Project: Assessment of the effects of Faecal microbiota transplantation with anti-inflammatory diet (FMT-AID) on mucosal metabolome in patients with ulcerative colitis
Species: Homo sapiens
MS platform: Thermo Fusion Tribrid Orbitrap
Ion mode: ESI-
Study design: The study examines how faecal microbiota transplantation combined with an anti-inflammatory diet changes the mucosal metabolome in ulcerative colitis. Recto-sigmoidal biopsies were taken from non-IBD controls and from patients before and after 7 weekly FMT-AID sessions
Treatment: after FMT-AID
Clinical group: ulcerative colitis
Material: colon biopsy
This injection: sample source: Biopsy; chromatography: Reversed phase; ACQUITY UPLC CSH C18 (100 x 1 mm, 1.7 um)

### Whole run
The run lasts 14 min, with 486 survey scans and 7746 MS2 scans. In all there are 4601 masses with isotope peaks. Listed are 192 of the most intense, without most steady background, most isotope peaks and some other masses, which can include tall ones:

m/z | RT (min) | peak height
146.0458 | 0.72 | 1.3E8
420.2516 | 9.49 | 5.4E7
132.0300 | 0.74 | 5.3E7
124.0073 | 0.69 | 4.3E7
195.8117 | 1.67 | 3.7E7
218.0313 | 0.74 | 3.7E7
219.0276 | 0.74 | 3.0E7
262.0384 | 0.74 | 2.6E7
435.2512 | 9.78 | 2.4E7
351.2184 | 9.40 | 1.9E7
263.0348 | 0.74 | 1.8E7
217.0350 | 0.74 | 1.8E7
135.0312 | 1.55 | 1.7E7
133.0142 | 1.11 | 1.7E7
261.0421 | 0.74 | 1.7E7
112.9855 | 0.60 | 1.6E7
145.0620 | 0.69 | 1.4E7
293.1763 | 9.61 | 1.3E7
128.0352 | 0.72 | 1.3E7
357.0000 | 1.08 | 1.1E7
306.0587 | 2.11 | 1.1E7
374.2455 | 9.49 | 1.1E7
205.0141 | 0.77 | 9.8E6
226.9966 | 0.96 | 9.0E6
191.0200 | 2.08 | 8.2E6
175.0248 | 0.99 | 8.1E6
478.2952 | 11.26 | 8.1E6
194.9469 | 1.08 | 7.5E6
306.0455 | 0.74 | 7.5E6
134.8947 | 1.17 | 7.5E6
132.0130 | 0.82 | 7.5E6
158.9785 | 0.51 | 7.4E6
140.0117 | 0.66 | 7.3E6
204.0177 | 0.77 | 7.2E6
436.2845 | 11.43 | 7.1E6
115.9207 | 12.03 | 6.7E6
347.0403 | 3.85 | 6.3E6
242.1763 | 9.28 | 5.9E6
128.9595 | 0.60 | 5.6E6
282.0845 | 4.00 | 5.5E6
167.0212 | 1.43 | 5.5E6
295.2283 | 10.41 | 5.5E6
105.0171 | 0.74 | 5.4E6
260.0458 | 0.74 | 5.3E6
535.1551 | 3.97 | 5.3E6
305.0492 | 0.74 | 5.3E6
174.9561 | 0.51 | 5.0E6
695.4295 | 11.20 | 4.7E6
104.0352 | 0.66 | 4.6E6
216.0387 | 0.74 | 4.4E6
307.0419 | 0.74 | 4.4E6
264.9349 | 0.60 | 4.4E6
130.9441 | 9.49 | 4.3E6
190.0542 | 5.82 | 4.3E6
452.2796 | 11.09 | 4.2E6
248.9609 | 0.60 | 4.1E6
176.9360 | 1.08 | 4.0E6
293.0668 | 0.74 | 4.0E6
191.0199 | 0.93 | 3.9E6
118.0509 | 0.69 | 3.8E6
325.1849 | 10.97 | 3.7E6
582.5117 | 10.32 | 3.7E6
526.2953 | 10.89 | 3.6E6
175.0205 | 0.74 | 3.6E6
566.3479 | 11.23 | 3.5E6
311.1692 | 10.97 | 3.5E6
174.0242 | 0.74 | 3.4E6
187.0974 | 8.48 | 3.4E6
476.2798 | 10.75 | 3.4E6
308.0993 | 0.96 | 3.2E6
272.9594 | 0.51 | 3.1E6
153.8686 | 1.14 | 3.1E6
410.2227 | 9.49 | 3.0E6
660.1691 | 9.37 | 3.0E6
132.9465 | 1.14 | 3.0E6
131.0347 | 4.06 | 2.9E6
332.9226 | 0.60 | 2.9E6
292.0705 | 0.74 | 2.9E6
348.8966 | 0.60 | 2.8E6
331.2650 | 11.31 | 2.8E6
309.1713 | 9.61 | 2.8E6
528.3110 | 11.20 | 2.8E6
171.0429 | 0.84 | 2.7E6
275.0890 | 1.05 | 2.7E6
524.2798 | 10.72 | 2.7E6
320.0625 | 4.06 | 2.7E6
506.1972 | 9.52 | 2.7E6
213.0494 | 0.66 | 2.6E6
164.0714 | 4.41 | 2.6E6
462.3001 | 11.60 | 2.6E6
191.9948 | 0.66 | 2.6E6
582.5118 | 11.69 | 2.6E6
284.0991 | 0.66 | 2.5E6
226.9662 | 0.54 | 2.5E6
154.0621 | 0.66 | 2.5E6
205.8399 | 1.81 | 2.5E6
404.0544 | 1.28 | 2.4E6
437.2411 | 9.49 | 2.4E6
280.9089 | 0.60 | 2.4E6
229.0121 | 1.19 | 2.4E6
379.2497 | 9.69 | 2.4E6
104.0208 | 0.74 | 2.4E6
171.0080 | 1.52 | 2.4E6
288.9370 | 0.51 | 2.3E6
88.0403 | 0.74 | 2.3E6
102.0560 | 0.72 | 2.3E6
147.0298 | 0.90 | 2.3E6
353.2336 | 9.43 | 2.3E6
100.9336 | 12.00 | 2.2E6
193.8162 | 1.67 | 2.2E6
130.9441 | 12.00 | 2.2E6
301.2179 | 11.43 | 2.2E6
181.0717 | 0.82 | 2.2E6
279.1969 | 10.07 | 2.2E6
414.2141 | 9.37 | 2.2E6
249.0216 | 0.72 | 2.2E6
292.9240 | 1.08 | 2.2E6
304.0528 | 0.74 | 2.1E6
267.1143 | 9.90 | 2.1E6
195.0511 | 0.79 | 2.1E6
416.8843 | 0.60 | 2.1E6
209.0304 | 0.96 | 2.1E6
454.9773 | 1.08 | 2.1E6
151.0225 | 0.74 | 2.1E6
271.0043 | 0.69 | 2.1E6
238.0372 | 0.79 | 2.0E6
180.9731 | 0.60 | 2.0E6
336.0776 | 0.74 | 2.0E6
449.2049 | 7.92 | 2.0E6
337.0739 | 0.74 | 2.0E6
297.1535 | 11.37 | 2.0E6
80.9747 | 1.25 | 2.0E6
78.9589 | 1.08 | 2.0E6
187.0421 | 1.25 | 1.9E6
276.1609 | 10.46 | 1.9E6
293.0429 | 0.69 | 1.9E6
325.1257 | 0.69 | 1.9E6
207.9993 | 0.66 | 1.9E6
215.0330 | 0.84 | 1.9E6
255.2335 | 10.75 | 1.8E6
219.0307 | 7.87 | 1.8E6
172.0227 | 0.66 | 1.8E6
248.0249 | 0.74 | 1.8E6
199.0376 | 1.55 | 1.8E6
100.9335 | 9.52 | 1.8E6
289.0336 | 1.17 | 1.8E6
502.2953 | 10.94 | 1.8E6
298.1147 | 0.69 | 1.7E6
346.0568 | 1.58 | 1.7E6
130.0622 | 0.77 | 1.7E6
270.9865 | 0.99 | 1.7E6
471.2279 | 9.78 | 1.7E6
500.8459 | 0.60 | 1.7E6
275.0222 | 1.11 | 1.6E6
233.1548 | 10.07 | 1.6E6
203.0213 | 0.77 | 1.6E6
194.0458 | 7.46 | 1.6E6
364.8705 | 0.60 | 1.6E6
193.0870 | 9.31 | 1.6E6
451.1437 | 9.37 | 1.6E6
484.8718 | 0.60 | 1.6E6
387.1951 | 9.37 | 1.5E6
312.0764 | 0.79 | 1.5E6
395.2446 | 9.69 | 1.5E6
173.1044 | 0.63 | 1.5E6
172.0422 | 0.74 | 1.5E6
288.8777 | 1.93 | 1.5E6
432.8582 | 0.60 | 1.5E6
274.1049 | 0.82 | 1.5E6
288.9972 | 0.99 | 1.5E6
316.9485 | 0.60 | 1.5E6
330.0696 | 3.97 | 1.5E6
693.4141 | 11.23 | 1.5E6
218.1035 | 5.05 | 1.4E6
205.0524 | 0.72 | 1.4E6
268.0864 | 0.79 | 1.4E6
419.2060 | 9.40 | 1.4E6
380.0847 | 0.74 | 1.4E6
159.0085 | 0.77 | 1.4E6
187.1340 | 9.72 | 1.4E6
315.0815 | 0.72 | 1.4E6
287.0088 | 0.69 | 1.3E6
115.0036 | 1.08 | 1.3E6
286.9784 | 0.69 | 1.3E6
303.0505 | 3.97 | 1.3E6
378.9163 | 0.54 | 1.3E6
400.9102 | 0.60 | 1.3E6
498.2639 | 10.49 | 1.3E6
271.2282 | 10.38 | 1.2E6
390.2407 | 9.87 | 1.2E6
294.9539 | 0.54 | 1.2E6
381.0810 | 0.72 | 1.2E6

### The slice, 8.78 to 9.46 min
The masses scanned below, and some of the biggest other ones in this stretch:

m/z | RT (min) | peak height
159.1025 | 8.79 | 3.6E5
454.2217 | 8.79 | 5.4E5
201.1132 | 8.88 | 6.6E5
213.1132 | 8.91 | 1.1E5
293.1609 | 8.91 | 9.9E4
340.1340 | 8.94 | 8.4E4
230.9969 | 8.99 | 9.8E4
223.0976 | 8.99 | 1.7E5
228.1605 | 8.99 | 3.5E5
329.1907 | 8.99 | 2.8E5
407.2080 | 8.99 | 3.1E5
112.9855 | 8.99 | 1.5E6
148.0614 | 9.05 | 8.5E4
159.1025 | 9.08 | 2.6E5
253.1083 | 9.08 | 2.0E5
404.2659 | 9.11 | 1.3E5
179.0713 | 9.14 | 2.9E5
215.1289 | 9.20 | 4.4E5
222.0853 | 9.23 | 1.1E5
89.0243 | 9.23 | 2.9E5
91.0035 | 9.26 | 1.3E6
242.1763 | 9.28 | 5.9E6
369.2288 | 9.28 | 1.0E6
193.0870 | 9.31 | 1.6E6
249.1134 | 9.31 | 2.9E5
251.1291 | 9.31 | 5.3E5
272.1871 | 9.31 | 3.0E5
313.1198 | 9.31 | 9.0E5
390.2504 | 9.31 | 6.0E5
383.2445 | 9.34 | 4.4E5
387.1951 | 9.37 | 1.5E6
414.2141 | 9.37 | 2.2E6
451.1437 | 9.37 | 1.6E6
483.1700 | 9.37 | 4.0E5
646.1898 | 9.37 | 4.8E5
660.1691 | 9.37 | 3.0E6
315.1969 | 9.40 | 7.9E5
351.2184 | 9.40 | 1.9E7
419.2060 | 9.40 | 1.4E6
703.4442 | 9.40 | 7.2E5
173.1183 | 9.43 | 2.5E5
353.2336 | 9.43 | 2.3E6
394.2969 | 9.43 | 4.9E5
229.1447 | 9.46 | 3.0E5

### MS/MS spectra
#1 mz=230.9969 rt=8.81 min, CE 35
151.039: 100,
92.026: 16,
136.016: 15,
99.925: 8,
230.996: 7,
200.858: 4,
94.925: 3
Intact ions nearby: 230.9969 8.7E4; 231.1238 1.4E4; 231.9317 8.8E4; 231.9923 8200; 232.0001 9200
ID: Likely formula C8H8O6S ([M-H]-, ion C8H7O6S-). (p = 0.98).
Peak formulas, by exact mass: m/z 92.026 C6H4O-•; m/z 136.016 C7H4O3-•; m/z 151.039 C8H7O3- (SO3 lost); m/z 230.996 C8H7O6S- precursor
Chance of each structure for C8H8O6S [M-H]-: methyl-4-hydroxybenzoate O-sulfate, COC(=O)c1ccc(OS(=O)(=O)O)cc1, p=0.49; Vanillin-4-sulfate, COc1cc(C=O)ccc1OS(=O)(=O)O, p=0.04; COC(=O)c1cccc(OS(=O)(=O)O)c1 (in silico), p=0.03; not listed, p=0.44

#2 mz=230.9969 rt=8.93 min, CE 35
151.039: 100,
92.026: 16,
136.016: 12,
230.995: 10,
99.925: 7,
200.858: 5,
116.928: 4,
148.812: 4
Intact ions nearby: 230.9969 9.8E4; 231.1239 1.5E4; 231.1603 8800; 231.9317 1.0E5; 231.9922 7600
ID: Likely formula C8H8O6S ([M-H]-, ion C8H7O6S-). (p = 0.99).
Peak formulas, by exact mass: m/z 92.026 C6H4O-•; m/z 136.016 C7H4O3-•; m/z 151.039 C8H7O3- (SO3 lost); m/z 230.995 C8H7O6S- precursor
Chance of each structure for C8H8O6S [M-H]-: methyl-4-hydroxybenzoate O-sulfate, COC(=O)c1ccc(OS(=O)(=O)O)cc1, p=0.49; Vanillin-4-sulfate, COc1cc(C=O)ccc1OS(=O)(=O)O, p=0.04; COC(=O)c1cccc(OS(=O)(=O)O)c1 (in silico), p=0.03; not listed, p=0.44

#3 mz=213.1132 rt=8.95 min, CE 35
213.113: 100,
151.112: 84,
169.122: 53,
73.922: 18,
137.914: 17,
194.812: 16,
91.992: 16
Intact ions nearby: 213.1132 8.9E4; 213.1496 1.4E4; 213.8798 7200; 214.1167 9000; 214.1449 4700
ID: Likely formula C11H18O4 ([M-H]-, ion C11H17O4-). (p = 0.93).
Peak formulas, by exact mass: m/z 151.112 C10H15O- (CH2O3 lost); m/z 169.122 C10H17O2- (CO2 lost); m/z 213.113 C11H17O4- precursor

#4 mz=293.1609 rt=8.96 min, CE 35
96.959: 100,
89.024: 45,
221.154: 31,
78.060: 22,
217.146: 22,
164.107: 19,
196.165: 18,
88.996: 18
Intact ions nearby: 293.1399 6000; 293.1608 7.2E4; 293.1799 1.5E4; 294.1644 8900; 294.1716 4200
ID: Formula: undetermined. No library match.

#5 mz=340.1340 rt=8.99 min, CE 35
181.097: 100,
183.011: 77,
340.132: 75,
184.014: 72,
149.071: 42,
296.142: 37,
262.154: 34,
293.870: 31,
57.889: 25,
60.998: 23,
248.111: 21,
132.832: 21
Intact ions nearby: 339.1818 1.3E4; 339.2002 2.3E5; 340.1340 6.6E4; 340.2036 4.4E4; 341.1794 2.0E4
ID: [M-H]- of C15H23N3O4S; a weak lead is Ciclacillin, CC1(C)SC2C(NC(=O)C3(N)CCCCC3)C(=O)N2C1C(=O)O or something close to it. (p = 0.51).
Peak formulas, by exact mass: m/z 149.071 C8H9N2O-; m/z 181.097 C9H13N2O2-; m/z 183.011 C8H7O3S-; m/z 248.111 C14H18NOS- (CH4N2O3 lost); m/z 262.154 C14H20N3O2- (CH2O2S lost); m/z 296.142 C14H22N3O2S- (CO2 lost); m/z 340.132 C15H22N3O4S- precursor

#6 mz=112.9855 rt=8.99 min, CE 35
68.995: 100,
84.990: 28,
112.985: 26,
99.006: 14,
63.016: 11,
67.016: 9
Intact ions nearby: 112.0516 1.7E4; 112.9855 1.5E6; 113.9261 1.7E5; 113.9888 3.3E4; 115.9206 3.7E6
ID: Likely formula C2HF3O2 ([M-H]-, ion C2F3O2-). (p = 0.92).
Peak formulas, by exact mass: m/z 68.995 CF3- (CO2 lost); m/z 84.990 CF3O- (CO lost); m/z 112.985 C2F3O2- precursor
Chance of each structure for C2HF3O2 [M-H]-: Trifluoroacetic acid, O=C(O)C(F)(F)F, p=0.47; 2,2-difluoro-2-hydroxyacetyl fluoride, O=C(F)C(O)(F)F, p=0.21; not listed, p=0.32

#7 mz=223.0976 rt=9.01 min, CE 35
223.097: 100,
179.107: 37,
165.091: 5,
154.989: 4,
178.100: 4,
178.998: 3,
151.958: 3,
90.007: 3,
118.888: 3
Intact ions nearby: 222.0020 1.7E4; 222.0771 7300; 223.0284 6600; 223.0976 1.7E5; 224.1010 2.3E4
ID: The ion is C12H15O4-. (p = 1.00).
Peak formulas, by exact mass: m/z 165.091 C10H13O2- (C2H2O2 lost); m/z 179.107 C11H15O2- (CO2 lost); m/z 223.097 C12H15O4- precursor
Chance of each structure for C12H16O4 [M-H]-: Olivetolcarboxylic acid, CCCCCc1cc(O)cc(O)c1C(=O)O, p=0.10; not listed, p=0.90

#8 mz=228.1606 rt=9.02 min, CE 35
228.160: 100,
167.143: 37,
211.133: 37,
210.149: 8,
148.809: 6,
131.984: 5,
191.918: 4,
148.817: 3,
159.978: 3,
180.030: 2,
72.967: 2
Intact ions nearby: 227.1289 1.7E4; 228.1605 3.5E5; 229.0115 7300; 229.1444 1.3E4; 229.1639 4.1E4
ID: Likely formula C12H23NO3 ([M-H]-, ion C12H22NO3-). (p = 0.97). Likely class: Fatty Acyls.
Peak formulas, by exact mass: m/z 167.143 C11H19O- (CH3NO2 lost); m/z 210.149 C12H20NO2- (H2O lost); m/z 211.133 C12H19O3- (NH3 lost); m/z 228.160 C12H22NO3- precursor
Chance of each structure for C12H23NO3 [M-H]-: 12-amino-12-oxododecanoic acid, NC(=O)CCCCCCCCCCC(=O)O (in silico), p=0.12; not listed, p=0.88

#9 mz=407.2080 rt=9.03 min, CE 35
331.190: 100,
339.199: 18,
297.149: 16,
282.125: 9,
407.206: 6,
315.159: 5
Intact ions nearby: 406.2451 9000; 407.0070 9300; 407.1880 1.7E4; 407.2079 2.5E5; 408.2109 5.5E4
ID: Neutral formula C21H30O5 ([M+HCOO]-); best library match Hydrocortisone, SMILES CC12CCC(=O)C=C1CCC1C2C(O)CC2(C)C1CCC2(O)C(=O)CO. Compound class: Lipids and lipid-like molecules > Steroids and steroid derivatives.
Peak formulas, by exact mass: m/z 297.149 C19H21O3-; m/z 315.159 C19H23O4- (C3H8O3 lost); m/z 331.190 C20H27O4- (*C(=O)C1(O)CCC2C3CCC4=CC(=O)CCC4(C)C3C(O)CC21C); m/z 407.206 C22H31O7- precursor

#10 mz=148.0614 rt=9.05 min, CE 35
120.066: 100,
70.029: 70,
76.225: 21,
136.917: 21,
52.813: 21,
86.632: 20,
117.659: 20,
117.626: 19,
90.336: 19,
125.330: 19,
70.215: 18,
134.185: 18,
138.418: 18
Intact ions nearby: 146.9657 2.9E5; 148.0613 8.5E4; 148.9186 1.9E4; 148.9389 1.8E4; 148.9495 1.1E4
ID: Ion formula probably C5H10NO4-. Much of the strong signal is not assigned to this ion.

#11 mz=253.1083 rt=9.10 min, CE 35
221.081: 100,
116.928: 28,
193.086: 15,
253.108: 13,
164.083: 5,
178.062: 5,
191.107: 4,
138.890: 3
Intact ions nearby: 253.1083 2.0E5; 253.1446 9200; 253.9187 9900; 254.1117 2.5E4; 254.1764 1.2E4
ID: The ion is C13H17O5-. (p = 0.99).
Peak formulas, by exact mass: m/z 193.086 C11H13O3- (C2H4O2 lost); m/z 221.081 C12H13O4- (CH4O lost); m/z 253.108 C13H17O5- precursor

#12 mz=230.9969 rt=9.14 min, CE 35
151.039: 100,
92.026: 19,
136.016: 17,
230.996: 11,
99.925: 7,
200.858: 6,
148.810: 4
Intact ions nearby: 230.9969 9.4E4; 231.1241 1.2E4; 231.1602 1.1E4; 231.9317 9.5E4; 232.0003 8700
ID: Likely formula C8H8O6S ([M-H]-, ion C8H7O6S-). This scan alone may not settle the call. (p = 0.76).
Peak formulas, by exact mass: m/z 92.026 C6H4O-•; m/z 136.016 C7H4O3-•; m/z 151.039 C8H7O3- (SO3 lost); m/z 230.996 C8H7O6S- precursor
Chance of each structure for C8H8O6S [M-H]-: methyl-4-hydroxybenzoate O-sulfate, COC(=O)c1ccc(OS(=O)(=O)O)cc1, p=0.07; Vanillin-4-sulfate, COc1cc(C=O)ccc1OS(=O)(=O)O, p=0.03; not listed, p=0.90

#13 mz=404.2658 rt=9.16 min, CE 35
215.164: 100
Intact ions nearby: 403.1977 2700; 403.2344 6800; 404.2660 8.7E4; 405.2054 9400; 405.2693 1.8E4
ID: Likely formula C19H37NO5 ([M+HCOO]-, ion C20H38NO7-). (p = 0.71). Likely class: Fatty Acyls.
Peak formulas, by exact mass: m/z 215.164 C12H23O3-

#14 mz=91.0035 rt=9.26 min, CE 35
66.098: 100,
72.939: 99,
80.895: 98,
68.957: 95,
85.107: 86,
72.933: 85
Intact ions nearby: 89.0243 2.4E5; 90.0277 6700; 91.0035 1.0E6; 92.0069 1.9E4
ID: Reads as inorganic or metal-containing ion. (p = 0.65)

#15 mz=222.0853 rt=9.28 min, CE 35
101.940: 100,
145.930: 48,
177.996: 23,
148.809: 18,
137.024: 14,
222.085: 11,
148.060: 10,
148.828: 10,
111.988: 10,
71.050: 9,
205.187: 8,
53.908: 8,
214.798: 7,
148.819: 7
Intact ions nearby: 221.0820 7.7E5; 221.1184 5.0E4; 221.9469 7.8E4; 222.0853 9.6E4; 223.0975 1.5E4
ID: Ion formula probably C12H13O4-. What was isolated is the M+1 isotope of that ion. The spectrum may be mixed.

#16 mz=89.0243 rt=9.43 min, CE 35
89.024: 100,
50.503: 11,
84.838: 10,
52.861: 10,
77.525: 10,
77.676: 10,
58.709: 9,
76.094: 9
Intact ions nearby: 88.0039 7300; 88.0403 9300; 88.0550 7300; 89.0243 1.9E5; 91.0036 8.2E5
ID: Ion formula probably C3H5O3-. This scan alone may not settle the call.

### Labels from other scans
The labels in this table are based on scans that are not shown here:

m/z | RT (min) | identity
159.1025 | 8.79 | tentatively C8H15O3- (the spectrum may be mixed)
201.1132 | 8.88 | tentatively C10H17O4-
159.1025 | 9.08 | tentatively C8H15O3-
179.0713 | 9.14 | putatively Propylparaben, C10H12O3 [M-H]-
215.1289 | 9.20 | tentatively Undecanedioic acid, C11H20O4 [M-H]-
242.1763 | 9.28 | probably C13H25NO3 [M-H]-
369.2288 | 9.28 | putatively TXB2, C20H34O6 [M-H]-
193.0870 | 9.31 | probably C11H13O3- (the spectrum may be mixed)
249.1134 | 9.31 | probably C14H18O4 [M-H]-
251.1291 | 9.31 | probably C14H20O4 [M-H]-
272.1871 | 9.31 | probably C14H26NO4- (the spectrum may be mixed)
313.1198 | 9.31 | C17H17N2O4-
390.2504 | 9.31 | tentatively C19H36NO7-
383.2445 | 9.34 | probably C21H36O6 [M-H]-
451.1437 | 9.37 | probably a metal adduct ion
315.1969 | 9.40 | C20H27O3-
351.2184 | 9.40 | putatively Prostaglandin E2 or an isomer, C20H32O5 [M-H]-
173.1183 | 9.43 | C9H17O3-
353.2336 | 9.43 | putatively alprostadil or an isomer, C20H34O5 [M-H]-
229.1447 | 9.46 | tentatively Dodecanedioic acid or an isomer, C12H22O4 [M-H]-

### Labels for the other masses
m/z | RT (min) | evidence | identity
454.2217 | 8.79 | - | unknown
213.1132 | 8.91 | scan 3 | probably C11H18O4 [M-H]-
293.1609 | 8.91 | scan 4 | unknown
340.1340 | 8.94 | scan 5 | tentatively Ciclacillin or an isomer, C15H23N3O4S [M-H]-
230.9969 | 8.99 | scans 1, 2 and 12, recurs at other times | probably C8H8O6S [M-H]- (perhaps background, or a peak's tail)
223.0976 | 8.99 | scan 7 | C12H15O4-
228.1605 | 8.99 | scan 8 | probably C12H23NO3 [M-H]-
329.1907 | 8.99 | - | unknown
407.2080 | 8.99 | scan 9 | putatively Hydrocortisone, C21H30O5 [M+HCOO]-
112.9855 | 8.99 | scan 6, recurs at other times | probably C2HF3O2 [M-H]- (perhaps background, or a peak's tail)
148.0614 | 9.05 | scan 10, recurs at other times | tentatively C5H10NO4- (the spectrum may be mixed) (perhaps background, or a peak's tail)
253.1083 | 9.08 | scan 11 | C13H17O5-
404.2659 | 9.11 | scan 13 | probably C19H37NO5 [M+HCOO]-
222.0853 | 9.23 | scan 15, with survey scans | probably an isotope peak of 221.0820
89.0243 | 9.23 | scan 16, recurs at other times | tentatively C3H5O3- (perhaps background, or a peak's tail)
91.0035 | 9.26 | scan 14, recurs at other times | probably an inorganic or metal-containing ion (perhaps background, or a peak's tail)
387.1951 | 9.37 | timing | probably [M+Cl]- of the molecule that gives 351.2184 (putatively Prostaglandin E2 or an isomer)
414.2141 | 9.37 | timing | probably [M+NO3]- of the molecule that gives 351.2184 (putatively Prostaglandin E2 or an isomer)
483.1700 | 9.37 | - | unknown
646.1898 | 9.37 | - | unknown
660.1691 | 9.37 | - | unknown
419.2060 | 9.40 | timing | probably [M-H+HCOONa]- of the molecule that gives 351.2184 (putatively Prostaglandin E2 or an isomer)
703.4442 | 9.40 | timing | probably [2M-H]- of the molecule that gives 351.2184 (putatively Prostaglandin E2 or an isomer)
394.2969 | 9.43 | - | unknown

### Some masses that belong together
- At 9.40 min, 5 masses probably come from one molecule, putatively Prostaglandin E2 or an isomer (C20H32O5): 351.2184 [M-H]-, 387.1951 [M+Cl]-, 414.2141 [M+NO3]-, 419.2060 [M-H+HCOONa]- and 703.4442 [2M-H]-.